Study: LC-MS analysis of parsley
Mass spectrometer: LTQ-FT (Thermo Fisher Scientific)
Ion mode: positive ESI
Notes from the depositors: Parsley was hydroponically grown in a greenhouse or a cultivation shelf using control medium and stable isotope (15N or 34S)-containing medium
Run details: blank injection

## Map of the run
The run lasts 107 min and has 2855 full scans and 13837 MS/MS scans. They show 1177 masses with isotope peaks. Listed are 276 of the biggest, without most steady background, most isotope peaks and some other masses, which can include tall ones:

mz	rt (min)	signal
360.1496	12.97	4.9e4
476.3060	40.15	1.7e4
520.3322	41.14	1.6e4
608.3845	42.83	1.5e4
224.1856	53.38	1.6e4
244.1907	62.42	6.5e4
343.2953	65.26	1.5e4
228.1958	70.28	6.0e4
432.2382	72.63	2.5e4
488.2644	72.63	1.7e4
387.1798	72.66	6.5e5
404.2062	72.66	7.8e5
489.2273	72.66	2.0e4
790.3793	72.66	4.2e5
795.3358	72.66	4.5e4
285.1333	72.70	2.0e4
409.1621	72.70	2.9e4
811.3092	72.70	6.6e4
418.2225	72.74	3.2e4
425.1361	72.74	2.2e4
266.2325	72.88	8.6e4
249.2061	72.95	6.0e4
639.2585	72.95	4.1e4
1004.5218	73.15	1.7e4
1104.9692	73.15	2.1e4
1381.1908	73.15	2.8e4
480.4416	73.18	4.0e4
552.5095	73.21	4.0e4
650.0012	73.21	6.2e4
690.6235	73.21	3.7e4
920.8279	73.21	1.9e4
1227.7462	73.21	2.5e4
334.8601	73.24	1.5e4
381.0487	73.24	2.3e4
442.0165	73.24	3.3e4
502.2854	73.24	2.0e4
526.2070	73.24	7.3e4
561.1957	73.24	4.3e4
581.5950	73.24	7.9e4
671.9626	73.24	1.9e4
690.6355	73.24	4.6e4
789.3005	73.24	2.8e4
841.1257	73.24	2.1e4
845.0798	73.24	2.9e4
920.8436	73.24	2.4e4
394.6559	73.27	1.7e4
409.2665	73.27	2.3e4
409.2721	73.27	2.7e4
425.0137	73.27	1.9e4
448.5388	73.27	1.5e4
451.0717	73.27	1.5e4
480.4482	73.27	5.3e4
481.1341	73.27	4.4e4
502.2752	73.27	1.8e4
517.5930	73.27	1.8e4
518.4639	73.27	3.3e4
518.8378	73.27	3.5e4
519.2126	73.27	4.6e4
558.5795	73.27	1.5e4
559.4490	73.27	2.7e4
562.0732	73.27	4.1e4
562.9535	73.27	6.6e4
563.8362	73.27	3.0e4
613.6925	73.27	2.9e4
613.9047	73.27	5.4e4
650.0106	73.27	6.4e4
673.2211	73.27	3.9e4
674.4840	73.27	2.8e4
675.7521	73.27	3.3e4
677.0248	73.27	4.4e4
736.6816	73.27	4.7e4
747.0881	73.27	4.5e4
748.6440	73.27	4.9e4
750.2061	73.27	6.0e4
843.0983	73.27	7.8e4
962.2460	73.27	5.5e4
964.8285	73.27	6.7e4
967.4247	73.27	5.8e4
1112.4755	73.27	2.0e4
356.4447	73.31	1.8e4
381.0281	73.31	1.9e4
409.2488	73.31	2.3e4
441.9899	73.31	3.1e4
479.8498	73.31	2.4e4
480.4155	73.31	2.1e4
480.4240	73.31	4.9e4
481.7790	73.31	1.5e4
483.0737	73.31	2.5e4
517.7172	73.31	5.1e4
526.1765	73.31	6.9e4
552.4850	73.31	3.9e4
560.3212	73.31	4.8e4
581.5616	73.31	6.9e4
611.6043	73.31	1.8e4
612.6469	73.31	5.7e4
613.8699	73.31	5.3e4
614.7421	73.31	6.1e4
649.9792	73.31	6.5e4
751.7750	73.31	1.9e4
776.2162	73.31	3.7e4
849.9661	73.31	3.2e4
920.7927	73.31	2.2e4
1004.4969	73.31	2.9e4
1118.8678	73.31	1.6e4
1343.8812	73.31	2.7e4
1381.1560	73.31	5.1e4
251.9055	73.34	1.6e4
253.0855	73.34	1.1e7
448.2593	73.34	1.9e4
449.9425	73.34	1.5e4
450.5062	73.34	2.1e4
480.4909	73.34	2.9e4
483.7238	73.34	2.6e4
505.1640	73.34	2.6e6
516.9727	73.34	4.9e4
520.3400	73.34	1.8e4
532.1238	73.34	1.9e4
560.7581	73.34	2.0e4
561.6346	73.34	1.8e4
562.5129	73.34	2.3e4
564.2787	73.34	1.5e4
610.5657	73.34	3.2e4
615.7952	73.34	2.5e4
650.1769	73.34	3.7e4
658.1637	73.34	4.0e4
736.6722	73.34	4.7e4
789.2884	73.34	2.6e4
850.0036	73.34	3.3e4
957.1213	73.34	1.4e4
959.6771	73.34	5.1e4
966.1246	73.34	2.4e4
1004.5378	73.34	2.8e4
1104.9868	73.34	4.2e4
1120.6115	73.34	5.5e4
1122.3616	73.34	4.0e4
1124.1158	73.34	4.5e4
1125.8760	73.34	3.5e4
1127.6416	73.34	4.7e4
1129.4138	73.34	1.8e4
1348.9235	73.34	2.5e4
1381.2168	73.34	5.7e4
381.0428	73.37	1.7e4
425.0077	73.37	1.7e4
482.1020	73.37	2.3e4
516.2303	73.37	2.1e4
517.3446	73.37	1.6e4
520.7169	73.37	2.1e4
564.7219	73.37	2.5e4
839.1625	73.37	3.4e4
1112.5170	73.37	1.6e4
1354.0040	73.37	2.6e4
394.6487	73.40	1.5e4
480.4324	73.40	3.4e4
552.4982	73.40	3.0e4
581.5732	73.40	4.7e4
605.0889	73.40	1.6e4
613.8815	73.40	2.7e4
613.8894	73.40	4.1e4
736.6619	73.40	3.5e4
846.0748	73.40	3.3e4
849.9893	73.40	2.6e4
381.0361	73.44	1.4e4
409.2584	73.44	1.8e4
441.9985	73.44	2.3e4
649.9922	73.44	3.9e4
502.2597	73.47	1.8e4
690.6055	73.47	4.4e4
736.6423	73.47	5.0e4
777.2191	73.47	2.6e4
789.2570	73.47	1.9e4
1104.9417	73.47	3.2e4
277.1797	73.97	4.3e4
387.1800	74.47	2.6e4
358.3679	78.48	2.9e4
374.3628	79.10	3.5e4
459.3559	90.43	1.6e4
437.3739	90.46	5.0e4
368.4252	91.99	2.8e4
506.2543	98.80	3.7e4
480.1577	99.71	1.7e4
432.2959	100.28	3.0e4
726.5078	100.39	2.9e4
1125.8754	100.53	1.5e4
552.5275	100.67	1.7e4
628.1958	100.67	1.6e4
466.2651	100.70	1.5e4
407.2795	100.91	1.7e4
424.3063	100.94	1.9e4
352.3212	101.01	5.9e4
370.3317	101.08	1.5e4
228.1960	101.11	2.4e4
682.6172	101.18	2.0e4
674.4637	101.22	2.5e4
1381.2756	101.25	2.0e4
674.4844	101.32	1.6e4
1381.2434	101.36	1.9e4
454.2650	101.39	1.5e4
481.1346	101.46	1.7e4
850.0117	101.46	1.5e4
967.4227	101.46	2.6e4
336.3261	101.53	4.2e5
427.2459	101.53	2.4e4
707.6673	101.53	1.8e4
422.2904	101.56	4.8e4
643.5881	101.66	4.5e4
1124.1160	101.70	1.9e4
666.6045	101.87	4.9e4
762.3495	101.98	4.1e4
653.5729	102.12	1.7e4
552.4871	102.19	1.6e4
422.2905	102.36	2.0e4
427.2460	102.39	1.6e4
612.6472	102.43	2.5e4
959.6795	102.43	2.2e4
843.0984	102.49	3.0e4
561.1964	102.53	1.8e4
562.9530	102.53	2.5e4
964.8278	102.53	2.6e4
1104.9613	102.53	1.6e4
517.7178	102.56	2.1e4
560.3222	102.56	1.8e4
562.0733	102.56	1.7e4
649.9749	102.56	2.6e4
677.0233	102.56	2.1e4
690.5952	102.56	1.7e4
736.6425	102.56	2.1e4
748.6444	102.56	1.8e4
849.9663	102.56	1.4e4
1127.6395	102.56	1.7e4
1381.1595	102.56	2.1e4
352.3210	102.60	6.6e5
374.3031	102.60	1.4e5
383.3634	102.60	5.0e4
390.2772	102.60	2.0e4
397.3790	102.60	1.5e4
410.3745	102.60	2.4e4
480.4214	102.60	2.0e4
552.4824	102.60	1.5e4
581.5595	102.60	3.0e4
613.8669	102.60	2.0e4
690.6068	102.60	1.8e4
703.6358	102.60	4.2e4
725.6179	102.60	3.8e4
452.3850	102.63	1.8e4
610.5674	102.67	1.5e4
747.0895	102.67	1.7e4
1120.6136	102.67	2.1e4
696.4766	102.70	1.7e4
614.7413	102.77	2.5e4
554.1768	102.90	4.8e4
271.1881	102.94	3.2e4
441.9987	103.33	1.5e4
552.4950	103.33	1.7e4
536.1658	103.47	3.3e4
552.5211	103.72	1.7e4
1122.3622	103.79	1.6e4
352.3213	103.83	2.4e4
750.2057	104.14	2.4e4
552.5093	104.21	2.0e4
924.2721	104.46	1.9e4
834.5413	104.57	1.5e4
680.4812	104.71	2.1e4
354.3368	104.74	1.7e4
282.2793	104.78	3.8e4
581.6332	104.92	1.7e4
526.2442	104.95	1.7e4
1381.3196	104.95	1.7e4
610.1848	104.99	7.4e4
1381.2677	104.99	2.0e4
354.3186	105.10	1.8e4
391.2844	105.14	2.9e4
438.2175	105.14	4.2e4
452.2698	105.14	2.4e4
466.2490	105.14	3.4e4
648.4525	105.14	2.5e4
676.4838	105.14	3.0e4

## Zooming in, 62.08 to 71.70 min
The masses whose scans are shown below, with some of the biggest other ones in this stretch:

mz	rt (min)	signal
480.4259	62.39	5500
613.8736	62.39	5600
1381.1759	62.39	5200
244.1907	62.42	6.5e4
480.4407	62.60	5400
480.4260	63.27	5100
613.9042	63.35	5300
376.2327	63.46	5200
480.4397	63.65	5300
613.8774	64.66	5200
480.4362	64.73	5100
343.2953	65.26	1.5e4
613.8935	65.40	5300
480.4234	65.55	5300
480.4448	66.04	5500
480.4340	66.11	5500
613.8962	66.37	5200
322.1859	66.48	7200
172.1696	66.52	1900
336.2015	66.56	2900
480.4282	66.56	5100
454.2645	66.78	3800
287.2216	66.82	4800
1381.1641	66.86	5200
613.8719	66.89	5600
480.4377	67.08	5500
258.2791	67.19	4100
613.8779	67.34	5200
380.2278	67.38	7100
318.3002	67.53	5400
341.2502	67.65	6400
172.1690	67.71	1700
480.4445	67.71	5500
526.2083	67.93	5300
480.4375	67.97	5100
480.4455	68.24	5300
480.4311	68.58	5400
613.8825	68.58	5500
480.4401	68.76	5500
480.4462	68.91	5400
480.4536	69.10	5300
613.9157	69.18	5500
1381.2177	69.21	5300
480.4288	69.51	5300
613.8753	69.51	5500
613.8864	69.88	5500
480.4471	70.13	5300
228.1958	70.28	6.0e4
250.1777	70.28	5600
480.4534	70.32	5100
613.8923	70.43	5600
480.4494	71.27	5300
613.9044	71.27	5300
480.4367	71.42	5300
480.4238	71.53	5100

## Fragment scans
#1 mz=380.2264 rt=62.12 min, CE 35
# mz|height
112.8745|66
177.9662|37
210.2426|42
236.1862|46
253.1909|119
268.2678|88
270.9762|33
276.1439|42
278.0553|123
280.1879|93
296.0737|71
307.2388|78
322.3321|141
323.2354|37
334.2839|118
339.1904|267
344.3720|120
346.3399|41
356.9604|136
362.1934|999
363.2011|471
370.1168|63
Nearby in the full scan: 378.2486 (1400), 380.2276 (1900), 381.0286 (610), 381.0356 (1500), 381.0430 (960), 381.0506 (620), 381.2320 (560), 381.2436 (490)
Mass differences fit NH3 to 363.2011. Ranked ion formulas (unconfirmed): C17H34NO8+, score 0.38.

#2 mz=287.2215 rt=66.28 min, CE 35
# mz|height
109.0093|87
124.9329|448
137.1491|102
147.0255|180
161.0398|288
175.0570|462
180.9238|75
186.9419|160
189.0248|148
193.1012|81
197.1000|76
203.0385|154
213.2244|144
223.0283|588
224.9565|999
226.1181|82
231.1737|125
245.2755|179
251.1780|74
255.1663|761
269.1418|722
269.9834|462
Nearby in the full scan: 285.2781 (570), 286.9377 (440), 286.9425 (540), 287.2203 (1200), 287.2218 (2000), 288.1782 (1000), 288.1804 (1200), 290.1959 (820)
Best ion formula, uncertain: C16H31O4+. Some main peaks are unassigned, so the spectrum may be mixed. The spectrum may be mixed.

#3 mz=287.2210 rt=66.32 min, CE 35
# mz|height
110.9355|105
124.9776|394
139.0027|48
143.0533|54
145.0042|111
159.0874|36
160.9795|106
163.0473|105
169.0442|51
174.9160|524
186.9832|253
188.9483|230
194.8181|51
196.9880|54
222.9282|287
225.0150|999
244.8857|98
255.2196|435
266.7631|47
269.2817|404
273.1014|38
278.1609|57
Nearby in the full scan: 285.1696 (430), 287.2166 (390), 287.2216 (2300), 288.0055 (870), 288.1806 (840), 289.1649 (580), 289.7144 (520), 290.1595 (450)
Best ion formula, uncertain: C16H31O4+. A better scan would help confirm this. Some main peaks are unassigned, so the spectrum may be mixed.

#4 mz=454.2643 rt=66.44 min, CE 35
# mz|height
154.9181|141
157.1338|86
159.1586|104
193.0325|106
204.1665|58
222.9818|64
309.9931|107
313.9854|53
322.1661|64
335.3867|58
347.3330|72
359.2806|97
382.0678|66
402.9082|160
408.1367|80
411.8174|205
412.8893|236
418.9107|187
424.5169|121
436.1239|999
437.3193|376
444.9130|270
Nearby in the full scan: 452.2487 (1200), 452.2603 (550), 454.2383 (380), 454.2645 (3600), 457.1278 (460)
Not annotated.

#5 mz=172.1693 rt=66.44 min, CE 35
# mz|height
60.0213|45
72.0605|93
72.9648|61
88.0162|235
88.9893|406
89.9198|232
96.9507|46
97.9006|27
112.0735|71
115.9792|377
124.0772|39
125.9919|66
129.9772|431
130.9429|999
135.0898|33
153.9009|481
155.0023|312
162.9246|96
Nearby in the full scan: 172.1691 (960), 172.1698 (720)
Best ion formula, uncertain: C10H22NO+. Some main peaks are unassigned, so the spectrum may be mixed.

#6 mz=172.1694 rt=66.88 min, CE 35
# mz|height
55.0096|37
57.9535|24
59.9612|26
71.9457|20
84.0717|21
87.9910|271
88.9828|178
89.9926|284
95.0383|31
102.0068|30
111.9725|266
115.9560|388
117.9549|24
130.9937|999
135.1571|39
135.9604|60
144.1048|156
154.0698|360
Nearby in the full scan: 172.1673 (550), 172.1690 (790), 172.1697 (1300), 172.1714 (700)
Best ion formula, uncertain: C10H22NO+. Some main peaks are unassigned, so the spectrum may be mixed. The spectrum may be mixed.

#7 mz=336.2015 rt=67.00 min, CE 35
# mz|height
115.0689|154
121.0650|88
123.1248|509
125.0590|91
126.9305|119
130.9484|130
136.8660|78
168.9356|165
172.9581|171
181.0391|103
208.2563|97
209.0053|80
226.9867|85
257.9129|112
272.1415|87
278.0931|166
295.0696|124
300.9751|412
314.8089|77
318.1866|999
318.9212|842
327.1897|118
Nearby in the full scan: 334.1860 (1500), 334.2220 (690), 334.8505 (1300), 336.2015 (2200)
Not annotated.

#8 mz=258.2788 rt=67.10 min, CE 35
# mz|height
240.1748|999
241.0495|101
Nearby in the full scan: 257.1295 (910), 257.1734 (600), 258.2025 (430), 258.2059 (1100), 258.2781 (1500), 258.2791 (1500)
Best ion formula, uncertain: C16H36NO+. Some main peaks are unassigned, so the spectrum may be mixed. The spectrum may be mixed.

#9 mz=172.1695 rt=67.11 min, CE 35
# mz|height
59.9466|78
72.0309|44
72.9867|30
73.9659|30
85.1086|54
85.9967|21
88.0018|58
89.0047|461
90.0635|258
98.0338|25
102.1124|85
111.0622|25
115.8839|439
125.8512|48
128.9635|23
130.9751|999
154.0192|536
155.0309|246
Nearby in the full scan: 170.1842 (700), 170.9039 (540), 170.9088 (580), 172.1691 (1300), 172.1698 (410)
Best ion formula, uncertain: C10H22NO+. Some main peaks are unassigned, so the spectrum may be mixed.

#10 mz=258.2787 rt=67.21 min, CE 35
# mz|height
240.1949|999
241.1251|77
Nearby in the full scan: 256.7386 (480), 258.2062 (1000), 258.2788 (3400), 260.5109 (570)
Best ion formula, uncertain: C16H36NO+. A better scan would help confirm this. Some main peaks are unassigned, so the spectrum may be mixed.

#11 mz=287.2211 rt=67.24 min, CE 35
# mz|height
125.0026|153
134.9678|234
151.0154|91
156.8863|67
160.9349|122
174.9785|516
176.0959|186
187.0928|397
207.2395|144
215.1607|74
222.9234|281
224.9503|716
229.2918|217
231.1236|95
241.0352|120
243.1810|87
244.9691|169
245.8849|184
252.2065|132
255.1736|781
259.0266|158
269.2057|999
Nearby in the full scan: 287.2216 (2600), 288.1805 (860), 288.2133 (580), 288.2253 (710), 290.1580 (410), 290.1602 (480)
Best ion formula, uncertain: C16H31O4+. Some main peaks are unassigned, so the spectrum may be mixed.

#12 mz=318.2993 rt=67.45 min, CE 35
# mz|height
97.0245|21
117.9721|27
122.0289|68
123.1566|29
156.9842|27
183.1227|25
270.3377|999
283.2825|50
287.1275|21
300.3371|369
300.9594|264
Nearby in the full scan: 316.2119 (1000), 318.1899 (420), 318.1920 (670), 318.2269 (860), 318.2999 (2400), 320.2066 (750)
Best ion formula, uncertain: C18H40NO3+. A better scan would help confirm this. Some main peaks are unassigned, so the spectrum may be mixed.

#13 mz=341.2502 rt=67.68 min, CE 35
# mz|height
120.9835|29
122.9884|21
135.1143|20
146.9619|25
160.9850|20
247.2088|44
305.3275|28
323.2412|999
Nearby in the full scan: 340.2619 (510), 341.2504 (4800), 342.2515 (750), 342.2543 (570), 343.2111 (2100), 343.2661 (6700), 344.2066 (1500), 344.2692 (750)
Ranked ion formulas (unconfirmed): C20H37O2S+, score 0.19.

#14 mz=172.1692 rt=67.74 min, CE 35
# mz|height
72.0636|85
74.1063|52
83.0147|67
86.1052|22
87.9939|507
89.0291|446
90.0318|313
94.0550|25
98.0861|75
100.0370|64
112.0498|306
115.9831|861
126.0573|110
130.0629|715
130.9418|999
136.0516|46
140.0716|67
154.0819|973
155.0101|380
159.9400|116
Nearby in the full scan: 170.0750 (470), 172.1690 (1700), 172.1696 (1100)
Best ion formula, uncertain: C10H22NO+. Some main peaks are unassigned, so the spectrum may be mixed.

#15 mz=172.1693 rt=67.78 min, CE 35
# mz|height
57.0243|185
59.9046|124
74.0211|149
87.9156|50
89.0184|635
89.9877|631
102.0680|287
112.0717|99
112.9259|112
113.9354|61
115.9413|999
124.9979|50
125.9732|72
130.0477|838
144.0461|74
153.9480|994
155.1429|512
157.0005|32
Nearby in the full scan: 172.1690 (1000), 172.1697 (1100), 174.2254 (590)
Best ion formula, uncertain: C10H22NO+. Some main peaks are unassigned, so the spectrum may be mixed.

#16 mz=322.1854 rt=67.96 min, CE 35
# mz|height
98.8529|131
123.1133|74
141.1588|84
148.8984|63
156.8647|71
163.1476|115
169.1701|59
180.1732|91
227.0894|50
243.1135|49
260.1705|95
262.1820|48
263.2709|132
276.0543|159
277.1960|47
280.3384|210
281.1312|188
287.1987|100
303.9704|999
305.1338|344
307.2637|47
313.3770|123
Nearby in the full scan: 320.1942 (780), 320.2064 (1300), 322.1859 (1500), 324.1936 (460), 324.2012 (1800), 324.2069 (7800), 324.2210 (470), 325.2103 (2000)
Not annotated.

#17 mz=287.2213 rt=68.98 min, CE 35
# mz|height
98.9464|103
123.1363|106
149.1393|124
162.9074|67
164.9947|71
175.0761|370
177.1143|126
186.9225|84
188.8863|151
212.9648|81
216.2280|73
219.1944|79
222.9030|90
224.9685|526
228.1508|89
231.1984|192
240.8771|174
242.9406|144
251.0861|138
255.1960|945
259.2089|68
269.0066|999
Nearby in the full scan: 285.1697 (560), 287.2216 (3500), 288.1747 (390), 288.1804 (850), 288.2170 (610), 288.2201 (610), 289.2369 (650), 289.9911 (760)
Best ion formula, uncertain: C16H31O4+. Some main peaks are unassigned, so the spectrum may be mixed.

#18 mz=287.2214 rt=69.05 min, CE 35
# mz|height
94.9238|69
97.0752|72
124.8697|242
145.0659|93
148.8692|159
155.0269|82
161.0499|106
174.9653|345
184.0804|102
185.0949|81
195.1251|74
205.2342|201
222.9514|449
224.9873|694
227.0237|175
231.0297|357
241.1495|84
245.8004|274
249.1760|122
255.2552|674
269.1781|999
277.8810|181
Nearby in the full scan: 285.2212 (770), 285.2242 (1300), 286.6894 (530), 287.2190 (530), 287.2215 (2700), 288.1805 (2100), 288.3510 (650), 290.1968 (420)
Best ion formula, uncertain: C16H31O4+. Some main peaks are unassigned, so the spectrum may be mixed.

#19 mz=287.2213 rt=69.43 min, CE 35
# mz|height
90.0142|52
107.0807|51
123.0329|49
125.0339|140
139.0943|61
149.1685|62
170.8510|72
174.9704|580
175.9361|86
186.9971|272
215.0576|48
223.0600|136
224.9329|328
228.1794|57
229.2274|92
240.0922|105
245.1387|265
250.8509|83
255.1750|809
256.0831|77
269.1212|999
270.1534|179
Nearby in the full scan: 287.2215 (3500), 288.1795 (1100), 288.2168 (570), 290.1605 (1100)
Best ion formula, uncertain: C16H31O4+. A better scan would help confirm this. Some main peaks are unassigned, so the spectrum may be mixed.

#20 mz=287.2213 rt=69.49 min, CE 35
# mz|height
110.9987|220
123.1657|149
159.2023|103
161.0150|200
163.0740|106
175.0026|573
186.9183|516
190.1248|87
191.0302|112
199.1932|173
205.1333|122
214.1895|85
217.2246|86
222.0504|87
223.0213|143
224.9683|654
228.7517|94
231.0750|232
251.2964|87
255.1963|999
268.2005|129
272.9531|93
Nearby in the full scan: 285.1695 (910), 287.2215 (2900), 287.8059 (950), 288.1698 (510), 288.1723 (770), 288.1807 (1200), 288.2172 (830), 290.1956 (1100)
Best ion formula, uncertain: C16H31O4+. Some main peaks are unassigned, so the spectrum may be mixed.

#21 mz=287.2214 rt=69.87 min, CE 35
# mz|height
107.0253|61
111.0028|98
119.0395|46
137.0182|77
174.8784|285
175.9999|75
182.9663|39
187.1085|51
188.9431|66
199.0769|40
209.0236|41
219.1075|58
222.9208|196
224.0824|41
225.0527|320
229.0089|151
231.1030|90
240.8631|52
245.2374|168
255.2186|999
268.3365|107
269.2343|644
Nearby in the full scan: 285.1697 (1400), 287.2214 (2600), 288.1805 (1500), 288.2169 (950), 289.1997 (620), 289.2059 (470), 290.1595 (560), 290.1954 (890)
Best ion formula, uncertain: C16H31O4+. Some main peaks are unassigned, so the spectrum may be mixed.

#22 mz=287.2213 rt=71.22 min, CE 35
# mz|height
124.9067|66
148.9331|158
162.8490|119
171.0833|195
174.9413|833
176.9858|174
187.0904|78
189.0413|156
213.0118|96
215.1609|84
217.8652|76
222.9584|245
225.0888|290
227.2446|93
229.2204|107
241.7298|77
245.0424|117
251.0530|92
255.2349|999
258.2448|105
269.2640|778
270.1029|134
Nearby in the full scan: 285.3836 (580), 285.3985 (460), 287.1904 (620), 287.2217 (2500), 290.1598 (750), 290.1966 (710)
Best ion formula, uncertain: C16H31O4+. Some main peaks are unassigned, so the spectrum may be mixed.

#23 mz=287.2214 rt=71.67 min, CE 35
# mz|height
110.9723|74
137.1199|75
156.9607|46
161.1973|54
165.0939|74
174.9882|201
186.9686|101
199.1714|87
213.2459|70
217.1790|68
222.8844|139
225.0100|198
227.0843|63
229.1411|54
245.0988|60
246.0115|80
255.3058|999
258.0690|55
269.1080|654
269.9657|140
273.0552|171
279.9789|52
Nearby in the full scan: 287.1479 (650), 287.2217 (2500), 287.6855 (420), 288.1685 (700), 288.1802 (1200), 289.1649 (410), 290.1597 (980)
Best ion formula, uncertain: C16H31O4+. Some main peaks are unassigned, so the spectrum may be mixed.

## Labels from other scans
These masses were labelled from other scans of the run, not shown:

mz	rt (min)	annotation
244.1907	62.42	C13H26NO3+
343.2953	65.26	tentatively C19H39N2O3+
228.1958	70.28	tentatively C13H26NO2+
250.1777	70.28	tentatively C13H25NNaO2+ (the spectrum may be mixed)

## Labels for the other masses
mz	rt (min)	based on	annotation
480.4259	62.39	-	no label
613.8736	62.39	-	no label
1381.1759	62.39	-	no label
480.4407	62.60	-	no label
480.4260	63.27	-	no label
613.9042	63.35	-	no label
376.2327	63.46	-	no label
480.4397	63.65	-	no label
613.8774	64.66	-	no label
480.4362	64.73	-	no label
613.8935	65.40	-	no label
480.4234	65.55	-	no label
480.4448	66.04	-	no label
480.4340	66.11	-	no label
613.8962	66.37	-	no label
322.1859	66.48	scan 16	no label
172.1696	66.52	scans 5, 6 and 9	tentatively C10H22NO+ (the spectrum may be mixed)
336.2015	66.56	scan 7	no label
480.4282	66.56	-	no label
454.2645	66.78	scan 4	no label
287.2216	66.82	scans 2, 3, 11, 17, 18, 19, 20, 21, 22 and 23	tentatively C16H31O4+ (the spectrum may be mixed)
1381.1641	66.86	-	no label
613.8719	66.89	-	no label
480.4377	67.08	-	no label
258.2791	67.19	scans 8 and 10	tentatively C16H36NO+ (the spectrum may be mixed)
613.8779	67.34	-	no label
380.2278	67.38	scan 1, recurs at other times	no label (perhaps background, or a peak's tail)
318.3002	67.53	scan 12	tentatively C18H40NO3+ (the spectrum may be mixed)
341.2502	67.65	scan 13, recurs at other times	no label (perhaps background, or a peak's tail)
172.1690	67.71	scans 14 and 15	tentatively C10H22NO+ (the spectrum may be mixed)
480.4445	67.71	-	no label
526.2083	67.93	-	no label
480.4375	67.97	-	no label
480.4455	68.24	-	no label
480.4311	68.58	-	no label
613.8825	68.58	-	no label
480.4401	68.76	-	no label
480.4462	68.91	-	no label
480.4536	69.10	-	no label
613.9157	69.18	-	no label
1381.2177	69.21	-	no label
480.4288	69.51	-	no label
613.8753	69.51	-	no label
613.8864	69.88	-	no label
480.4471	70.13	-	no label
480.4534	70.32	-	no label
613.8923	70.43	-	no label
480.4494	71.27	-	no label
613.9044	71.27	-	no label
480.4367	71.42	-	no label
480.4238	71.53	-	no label